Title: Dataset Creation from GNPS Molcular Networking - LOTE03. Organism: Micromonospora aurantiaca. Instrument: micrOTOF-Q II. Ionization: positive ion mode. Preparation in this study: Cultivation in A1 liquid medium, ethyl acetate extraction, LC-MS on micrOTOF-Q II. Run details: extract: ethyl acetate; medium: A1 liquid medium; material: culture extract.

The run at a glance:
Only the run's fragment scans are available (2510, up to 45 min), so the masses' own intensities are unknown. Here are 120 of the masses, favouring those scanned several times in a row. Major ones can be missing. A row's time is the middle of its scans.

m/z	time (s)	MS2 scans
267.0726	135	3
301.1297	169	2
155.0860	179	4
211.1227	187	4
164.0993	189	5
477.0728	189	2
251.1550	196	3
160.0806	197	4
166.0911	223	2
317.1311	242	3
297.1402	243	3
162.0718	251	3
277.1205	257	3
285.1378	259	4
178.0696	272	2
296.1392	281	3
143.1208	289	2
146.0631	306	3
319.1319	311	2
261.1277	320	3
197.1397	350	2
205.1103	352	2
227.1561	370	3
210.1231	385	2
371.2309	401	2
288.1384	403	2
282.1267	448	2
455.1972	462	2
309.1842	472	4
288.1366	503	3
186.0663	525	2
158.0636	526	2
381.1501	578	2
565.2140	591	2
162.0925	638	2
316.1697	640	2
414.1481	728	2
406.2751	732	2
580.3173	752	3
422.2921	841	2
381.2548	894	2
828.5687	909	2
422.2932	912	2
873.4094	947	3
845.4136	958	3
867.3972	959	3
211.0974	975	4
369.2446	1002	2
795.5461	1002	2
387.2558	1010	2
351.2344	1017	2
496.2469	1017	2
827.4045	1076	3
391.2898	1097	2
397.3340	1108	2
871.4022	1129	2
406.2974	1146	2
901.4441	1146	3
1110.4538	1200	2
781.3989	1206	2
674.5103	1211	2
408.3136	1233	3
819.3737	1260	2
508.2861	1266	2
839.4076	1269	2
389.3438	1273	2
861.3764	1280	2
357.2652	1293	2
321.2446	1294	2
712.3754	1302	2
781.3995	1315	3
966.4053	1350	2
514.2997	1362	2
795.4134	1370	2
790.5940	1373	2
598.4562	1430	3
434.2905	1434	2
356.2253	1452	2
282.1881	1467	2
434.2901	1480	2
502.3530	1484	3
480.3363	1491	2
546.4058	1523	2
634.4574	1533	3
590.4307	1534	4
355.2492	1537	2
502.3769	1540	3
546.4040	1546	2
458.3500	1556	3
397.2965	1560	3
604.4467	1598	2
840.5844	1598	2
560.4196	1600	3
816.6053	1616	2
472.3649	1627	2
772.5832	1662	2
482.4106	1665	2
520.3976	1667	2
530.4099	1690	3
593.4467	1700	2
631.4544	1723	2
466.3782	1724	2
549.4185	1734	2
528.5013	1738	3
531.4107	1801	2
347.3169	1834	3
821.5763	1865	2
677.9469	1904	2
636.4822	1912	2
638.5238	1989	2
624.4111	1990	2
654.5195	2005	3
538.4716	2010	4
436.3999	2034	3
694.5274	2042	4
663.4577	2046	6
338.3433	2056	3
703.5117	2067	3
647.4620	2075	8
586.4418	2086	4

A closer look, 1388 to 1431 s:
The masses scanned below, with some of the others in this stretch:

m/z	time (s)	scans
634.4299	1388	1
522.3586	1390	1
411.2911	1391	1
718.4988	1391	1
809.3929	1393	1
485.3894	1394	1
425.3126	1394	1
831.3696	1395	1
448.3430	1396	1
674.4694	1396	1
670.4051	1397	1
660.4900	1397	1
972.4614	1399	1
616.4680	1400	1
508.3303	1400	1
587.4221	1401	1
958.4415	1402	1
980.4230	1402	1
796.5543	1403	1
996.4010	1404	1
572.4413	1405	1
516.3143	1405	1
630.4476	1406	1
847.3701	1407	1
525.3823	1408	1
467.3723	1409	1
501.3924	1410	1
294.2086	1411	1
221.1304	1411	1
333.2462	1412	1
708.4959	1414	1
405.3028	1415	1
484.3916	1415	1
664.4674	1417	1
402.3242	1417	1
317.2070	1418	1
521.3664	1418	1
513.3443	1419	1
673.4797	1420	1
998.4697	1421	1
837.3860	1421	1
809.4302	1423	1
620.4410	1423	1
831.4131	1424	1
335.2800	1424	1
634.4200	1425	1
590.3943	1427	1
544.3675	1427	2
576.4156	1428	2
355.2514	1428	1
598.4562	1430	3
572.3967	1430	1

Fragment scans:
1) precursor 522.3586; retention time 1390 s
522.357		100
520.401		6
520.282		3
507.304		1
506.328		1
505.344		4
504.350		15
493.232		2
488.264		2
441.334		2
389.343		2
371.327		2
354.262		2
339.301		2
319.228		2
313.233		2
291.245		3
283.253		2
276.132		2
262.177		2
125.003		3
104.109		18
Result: Mass differences fit H2O to 504.350. Composition C26H53NO7P+; not identified further.

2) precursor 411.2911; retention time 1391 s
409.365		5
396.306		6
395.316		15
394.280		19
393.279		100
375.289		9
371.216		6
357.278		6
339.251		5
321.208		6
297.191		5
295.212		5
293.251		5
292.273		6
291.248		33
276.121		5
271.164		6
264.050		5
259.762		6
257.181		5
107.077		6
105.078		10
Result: Mass differences fit H2O to 393.279. Best ion formula, uncertain: C27H39O3+. Confidence 0.56.

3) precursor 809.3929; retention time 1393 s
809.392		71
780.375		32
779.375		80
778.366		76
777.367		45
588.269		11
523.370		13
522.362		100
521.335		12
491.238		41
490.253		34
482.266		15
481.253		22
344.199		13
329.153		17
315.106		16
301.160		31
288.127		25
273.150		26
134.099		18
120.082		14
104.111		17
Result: Mass differences fit CH2O to 779.375, CH4O to 777.367.

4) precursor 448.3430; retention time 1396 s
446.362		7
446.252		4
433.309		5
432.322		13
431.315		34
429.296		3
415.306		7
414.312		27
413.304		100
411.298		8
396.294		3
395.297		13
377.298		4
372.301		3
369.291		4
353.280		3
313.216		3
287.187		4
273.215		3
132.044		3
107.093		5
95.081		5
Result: Mass differences fit NH3 to 431.315, H2O + NH3 to 413.304. Best ion formula, uncertain: C27H46NO4+. Confidence 0.86.

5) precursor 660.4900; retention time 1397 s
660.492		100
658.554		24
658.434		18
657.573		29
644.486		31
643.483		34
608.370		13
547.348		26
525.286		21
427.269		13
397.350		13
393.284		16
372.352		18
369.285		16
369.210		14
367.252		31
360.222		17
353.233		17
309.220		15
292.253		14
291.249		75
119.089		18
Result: Best ion formula, uncertain: C32H70NO12+. A better scan would help confirm this.

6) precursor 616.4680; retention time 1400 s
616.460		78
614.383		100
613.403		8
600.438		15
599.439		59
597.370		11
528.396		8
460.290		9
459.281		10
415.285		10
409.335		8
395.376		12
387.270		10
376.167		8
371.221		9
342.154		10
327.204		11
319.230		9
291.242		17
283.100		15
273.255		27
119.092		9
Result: Mass differences fit NH3 to 599.439. C30H66NO11+; most likely C30H62O11 as [M+NH4]+. No structure assigned. Confidence 0.91. Likely class: Organooxygen compounds. A better scan would help confirm this.
Ranked candidates for C30H62O11 [M+NH4]+: CCCCCCCCCCOCCOCCOCCOCCOCCOCCOCCOCCOCCOCCO, p=47% | other, p=53%

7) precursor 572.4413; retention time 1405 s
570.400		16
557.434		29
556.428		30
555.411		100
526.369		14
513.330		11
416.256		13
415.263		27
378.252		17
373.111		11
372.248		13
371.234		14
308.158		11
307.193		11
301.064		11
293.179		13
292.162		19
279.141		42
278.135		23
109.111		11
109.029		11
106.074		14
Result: Mass differences fit NH3 to 555.411. Composition C28H62NO10+; not identified further. A better scan would help confirm this.

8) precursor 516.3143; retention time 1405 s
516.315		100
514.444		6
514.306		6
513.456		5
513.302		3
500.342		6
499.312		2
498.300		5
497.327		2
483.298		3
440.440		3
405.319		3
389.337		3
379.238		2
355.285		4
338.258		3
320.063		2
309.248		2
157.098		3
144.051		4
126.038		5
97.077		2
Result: Mass differences fit H2O to 498.300. Low-mass fragments fit 97.077 C5H9N2+.

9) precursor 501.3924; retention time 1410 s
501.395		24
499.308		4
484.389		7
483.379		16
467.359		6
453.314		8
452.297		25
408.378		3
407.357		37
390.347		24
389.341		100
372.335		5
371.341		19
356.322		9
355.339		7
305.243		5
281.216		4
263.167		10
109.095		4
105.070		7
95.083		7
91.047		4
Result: Mass differences fit H2O to 483.379. Ranked ion formulas (unconfirmed): C27H53N2O6+ 0.40.

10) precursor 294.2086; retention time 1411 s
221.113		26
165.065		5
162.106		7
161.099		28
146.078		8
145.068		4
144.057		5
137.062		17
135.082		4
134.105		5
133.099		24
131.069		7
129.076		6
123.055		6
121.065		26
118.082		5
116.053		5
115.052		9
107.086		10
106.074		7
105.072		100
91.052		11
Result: Best ion formula, uncertain: C17H28NO3+. Much of the strong signal is not assigned to this ion.

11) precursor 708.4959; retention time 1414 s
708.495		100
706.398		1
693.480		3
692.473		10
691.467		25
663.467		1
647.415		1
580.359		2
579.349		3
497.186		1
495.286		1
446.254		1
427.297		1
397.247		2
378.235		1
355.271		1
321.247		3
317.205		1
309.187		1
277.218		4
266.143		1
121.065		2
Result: Mass differences fit NH3 to 691.467. Ranked ion formulas (unconfirmed): C42H66N3O6+ 0.16.

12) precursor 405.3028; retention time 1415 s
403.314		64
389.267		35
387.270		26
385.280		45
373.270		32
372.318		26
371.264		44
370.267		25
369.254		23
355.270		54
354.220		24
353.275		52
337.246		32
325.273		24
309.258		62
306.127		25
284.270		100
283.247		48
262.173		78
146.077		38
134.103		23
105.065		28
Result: Best ion formula, uncertain: C25H41O4+. A better scan would help confirm this.

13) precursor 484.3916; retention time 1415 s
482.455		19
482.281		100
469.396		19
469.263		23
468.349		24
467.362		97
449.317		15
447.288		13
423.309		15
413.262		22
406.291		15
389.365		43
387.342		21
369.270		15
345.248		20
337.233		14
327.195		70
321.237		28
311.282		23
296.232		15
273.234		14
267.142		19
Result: Mass differences fit NH3 to 467.362. Best ion formula, uncertain: C24H54NO8+. A better scan would help confirm this.

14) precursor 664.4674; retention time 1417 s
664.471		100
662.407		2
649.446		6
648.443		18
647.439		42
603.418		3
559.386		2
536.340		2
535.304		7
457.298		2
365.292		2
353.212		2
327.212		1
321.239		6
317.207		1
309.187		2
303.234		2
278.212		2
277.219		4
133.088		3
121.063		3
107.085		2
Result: C34H66NO11+; most likely C34H62O11 as [M+NH4]+. No structure assigned. Confidence 0.94.
Ranked candidates for C34H62O11 [M+NH4]+: Oxtoxynol-10, CC(C)(C)CC(C)(C)c1ccc(OCCOCCOCCOCCOCCOCCOCCOCCOCCOCCO)cc1, p=48% | CCCCCC(C)(C)c1ccc(OCCOCCOCCOCCOCCOCCOCCOCCOCCOCCO)cc1, p=7% | CCCCCCCCc1ccc(OCCOCCOCCOCCOCCOCCOCCOCCOCCOCCO)cc1, p=4% | CCCCCCCCc1ccccc1OCCOCCOCCOCCOCCOCCOCCOCCOCCOCCO, p=4% | other, p=37%

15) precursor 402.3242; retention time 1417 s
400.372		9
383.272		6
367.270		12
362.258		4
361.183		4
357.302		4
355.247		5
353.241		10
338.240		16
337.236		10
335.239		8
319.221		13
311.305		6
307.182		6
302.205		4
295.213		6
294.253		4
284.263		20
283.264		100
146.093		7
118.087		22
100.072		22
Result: Low-mass fragments fit 118.087 C5H12NO2+. Ranked ion formulas (unconfirmed): C22H44NO5+ 0.17.

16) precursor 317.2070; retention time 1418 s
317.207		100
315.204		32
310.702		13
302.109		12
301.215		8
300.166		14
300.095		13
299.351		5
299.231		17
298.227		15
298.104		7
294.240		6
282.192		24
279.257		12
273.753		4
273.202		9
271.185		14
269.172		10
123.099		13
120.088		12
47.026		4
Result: Best ion formula, uncertain: C18H30NaO3+. This ion alone may not settle the call. Much of the strong signal is not assigned to this ion.

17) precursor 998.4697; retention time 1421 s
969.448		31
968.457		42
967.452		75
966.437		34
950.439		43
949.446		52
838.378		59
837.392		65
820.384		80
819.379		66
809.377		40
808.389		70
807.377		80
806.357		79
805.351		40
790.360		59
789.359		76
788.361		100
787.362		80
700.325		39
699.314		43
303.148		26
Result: Mass differences fit CH2O to 968.457, CH4O to 966.437.

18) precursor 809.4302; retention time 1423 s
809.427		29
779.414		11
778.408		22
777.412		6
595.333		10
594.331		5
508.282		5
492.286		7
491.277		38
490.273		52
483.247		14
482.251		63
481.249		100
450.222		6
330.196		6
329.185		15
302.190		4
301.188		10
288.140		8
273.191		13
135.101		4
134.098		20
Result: Mass differences fit CH2O to 779.414. Best ion formula, uncertain: C45H57N6O8+. Confidence 0.59.
Ranked candidates for C45H56N6O8 [M+H]+: Tasikamide G, CCC(C)C1NC(=O)C(NC(=O)C(C)C)C(c2ccccc2)OC(=O)CC(C)NC(=O)C(Cc2c[nH]c3c(OC)cccc23)NC(=O)C(Cc2ccccc2)N(C)C1=O, p=38% | other, p=62%

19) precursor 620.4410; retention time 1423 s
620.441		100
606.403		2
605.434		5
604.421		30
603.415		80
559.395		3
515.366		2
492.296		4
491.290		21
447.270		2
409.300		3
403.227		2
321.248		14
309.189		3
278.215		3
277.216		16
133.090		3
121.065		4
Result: Mass differences fit NH3 to 603.415. Tentatively Igepal CA, CC(C)(C)CC(C)(C)c1ccc(OCCOCCOCCOCCOCCOCCOCCOCCOCCO)cc1 (C32H58O10, [M+NH4]+). Confidence 0.51.
Ranked candidates for C32H58O10 [M+NH4]+: Igepal CA, CC(C)(C)CC(C)(C)c1ccc(OCCOCCOCCOCCOCCOCCOCCOCCOCCO)cc1, p=51% | other, p=49%

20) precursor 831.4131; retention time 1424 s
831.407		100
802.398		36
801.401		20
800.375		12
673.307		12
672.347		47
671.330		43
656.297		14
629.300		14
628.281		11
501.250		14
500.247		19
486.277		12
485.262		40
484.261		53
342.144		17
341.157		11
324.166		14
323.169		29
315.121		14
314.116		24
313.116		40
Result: Mass differences fit CH2O to 801.401, CH5N to 800.375.

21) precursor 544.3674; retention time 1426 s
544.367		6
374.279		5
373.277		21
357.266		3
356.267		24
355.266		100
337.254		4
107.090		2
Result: C32H50NO6+; most likely C32H46O6 as [M+NH4]+. No structure assigned. Confidence 0.76. Likely class: Steroids and steroid derivatives.

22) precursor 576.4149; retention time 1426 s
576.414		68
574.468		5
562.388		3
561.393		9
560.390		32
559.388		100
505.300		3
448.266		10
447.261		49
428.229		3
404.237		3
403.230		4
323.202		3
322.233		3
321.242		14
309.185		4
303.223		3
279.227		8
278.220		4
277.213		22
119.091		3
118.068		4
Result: Mass differences fit NH3 to 559.388. Tentatively Anapoe-X-114, CC(C)(C)CC(C)(C)c1ccc(OCCOCCOCCOCCOCCOCCOCCOCCO)cc1 (C30H54O9, [M+NH4]+). Confidence 0.60.
Ranked candidates for C30H54O9 [M+NH4]+: Anapoe-X-114, CC(C)(C)CC(C)(C)c1ccc(OCCOCCOCCOCCOCCOCCOCCOCCO)cc1, p=60% | other, p=40%

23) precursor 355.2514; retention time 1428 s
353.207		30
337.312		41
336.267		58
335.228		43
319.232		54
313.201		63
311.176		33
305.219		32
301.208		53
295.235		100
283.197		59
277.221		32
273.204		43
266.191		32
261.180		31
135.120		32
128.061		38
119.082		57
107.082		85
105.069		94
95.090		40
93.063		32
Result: Mass differences fit 2 H2O to 319.232, C3H6 to 313.201.

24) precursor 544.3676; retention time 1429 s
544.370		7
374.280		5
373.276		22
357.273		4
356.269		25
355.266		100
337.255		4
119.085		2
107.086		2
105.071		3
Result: C32H50NO6+; most likely C32H46O6 as [M+NH4]+. No structure assigned. Confidence 0.76. Likely class: Steroids and steroid derivatives.

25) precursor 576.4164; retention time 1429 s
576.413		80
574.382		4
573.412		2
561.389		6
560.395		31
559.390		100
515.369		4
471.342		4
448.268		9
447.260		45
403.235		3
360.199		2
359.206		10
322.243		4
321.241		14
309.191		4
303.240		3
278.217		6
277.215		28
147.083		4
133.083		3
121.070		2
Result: Mass differences fit NH3 to 559.390. Tentatively Anapoe-X-114, CC(C)(C)CC(C)(C)c1ccc(OCCOCCOCCOCCOCCOCCOCCOCCO)cc1 (C30H54O9, [M+NH4]+). Confidence 0.62. Likely class: Benzene and substituted derivatives.
Ranked candidates for C30H54O9 [M+NH4]+: Anapoe-X-114, CC(C)(C)CC(C)(C)c1ccc(OCCOCCOCCOCCOCCOCCOCCOCCO)cc1, p=62% | other, p=38%

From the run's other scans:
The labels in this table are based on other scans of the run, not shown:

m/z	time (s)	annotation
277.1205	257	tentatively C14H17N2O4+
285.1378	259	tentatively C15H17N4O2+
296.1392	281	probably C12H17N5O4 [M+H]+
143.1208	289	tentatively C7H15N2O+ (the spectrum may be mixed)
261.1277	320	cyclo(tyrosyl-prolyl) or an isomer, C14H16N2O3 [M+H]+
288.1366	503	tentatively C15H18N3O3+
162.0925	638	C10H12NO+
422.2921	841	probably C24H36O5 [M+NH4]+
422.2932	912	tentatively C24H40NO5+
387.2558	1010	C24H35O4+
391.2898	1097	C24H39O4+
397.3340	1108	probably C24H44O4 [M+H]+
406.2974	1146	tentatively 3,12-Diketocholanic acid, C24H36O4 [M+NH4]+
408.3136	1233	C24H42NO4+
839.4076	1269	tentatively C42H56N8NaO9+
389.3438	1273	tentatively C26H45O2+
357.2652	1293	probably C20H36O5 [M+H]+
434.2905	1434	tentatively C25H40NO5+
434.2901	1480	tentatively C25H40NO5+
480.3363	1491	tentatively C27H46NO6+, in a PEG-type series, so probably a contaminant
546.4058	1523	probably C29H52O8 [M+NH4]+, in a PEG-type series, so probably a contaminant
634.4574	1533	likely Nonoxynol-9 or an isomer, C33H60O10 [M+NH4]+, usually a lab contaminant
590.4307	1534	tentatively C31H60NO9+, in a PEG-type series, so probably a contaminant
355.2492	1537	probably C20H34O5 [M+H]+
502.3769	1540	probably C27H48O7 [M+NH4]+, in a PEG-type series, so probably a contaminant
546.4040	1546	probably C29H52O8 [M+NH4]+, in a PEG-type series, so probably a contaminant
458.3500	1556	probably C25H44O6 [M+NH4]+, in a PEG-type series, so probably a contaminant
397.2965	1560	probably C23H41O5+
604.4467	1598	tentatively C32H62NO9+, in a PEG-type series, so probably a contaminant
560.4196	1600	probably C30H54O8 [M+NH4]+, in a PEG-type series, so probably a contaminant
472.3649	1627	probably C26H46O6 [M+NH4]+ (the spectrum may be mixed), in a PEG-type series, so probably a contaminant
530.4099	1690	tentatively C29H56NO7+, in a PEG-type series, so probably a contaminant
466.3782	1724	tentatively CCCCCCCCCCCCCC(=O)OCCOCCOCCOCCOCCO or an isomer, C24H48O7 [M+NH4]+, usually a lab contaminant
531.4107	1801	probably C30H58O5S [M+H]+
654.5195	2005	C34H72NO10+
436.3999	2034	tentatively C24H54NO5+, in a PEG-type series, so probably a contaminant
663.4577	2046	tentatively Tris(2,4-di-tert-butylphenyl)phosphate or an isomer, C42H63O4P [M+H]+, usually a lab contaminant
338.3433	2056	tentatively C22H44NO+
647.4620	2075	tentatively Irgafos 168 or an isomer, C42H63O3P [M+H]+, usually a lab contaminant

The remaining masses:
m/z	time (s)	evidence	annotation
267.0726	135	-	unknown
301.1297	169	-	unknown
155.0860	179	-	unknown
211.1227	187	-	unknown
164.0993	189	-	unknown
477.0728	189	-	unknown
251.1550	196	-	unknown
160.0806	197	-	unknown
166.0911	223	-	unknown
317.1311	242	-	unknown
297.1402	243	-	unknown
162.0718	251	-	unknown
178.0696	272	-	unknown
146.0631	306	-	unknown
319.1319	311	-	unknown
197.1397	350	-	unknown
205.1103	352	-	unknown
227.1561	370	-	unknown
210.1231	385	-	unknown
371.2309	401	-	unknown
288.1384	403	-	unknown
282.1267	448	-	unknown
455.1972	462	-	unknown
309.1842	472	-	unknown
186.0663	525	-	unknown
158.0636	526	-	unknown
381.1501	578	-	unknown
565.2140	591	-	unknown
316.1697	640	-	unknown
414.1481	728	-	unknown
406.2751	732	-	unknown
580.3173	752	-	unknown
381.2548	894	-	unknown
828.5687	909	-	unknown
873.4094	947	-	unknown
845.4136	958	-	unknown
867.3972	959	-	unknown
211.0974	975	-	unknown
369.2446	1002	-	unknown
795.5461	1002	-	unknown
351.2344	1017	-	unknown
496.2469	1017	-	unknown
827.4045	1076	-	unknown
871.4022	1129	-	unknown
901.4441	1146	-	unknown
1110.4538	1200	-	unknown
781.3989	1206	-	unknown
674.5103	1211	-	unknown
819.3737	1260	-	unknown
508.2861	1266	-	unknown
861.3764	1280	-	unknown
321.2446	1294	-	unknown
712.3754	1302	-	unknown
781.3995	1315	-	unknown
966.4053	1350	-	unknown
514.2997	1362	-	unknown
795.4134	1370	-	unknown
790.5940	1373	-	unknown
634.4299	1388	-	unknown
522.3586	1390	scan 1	probably C26H53NO7P+
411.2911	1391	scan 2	tentatively C27H39O3+
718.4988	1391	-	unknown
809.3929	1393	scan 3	unknown
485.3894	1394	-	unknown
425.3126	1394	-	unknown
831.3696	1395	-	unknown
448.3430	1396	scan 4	tentatively C27H46NO4+
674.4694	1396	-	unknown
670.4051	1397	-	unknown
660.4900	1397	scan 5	tentatively C32H70NO12+
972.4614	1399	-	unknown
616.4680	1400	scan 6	probably C30H62O11 [M+NH4]+
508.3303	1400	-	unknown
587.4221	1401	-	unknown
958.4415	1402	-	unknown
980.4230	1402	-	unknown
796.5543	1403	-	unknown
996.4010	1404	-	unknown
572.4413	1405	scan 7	probably C28H62NO10+
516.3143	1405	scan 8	unknown
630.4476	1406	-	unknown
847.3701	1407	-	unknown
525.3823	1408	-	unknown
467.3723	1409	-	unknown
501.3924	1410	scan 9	unknown
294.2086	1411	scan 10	tentatively C17H28NO3+ (the spectrum may be mixed)
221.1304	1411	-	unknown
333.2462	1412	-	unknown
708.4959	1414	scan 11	unknown
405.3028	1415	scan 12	tentatively C25H41O4+
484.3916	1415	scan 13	tentatively C24H54NO8+
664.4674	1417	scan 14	probably C34H62O11 [M+NH4]+
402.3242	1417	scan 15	unknown
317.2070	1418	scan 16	tentatively C18H30NaO3+ (the spectrum may be mixed)
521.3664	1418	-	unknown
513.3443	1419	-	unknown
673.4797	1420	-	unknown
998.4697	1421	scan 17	unknown
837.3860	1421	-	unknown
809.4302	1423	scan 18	tentatively C45H57N6O8+
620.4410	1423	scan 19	tentatively Igepal CA, C32H58O10 [M+NH4]+, usually a lab contaminant
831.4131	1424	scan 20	unknown
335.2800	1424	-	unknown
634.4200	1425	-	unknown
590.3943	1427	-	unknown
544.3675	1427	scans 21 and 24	probably C32H46O6 [M+NH4]+
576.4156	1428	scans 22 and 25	tentatively Anapoe-X-114, C30H54O9 [M+NH4]+, usually a lab contaminant
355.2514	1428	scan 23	unknown
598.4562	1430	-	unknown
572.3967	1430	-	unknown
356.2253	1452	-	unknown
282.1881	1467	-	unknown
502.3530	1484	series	probably an ethoxylated polymer, one of a series 44.026 Da apart in neutral mass
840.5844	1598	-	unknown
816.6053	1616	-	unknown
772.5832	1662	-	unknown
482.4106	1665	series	probably an ethoxylated polymer, one of a series 44.026 Da apart in neutral mass
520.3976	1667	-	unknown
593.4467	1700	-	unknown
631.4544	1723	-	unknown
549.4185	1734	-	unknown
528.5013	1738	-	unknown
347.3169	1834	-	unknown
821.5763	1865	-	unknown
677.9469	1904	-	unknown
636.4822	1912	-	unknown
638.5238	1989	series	probably an ethoxylated polymer, one of a series 44.026 Da apart in neutral mass
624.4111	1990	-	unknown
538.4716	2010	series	probably an ethoxylated polymer, one of a series 44.026 Da apart in neutral mass
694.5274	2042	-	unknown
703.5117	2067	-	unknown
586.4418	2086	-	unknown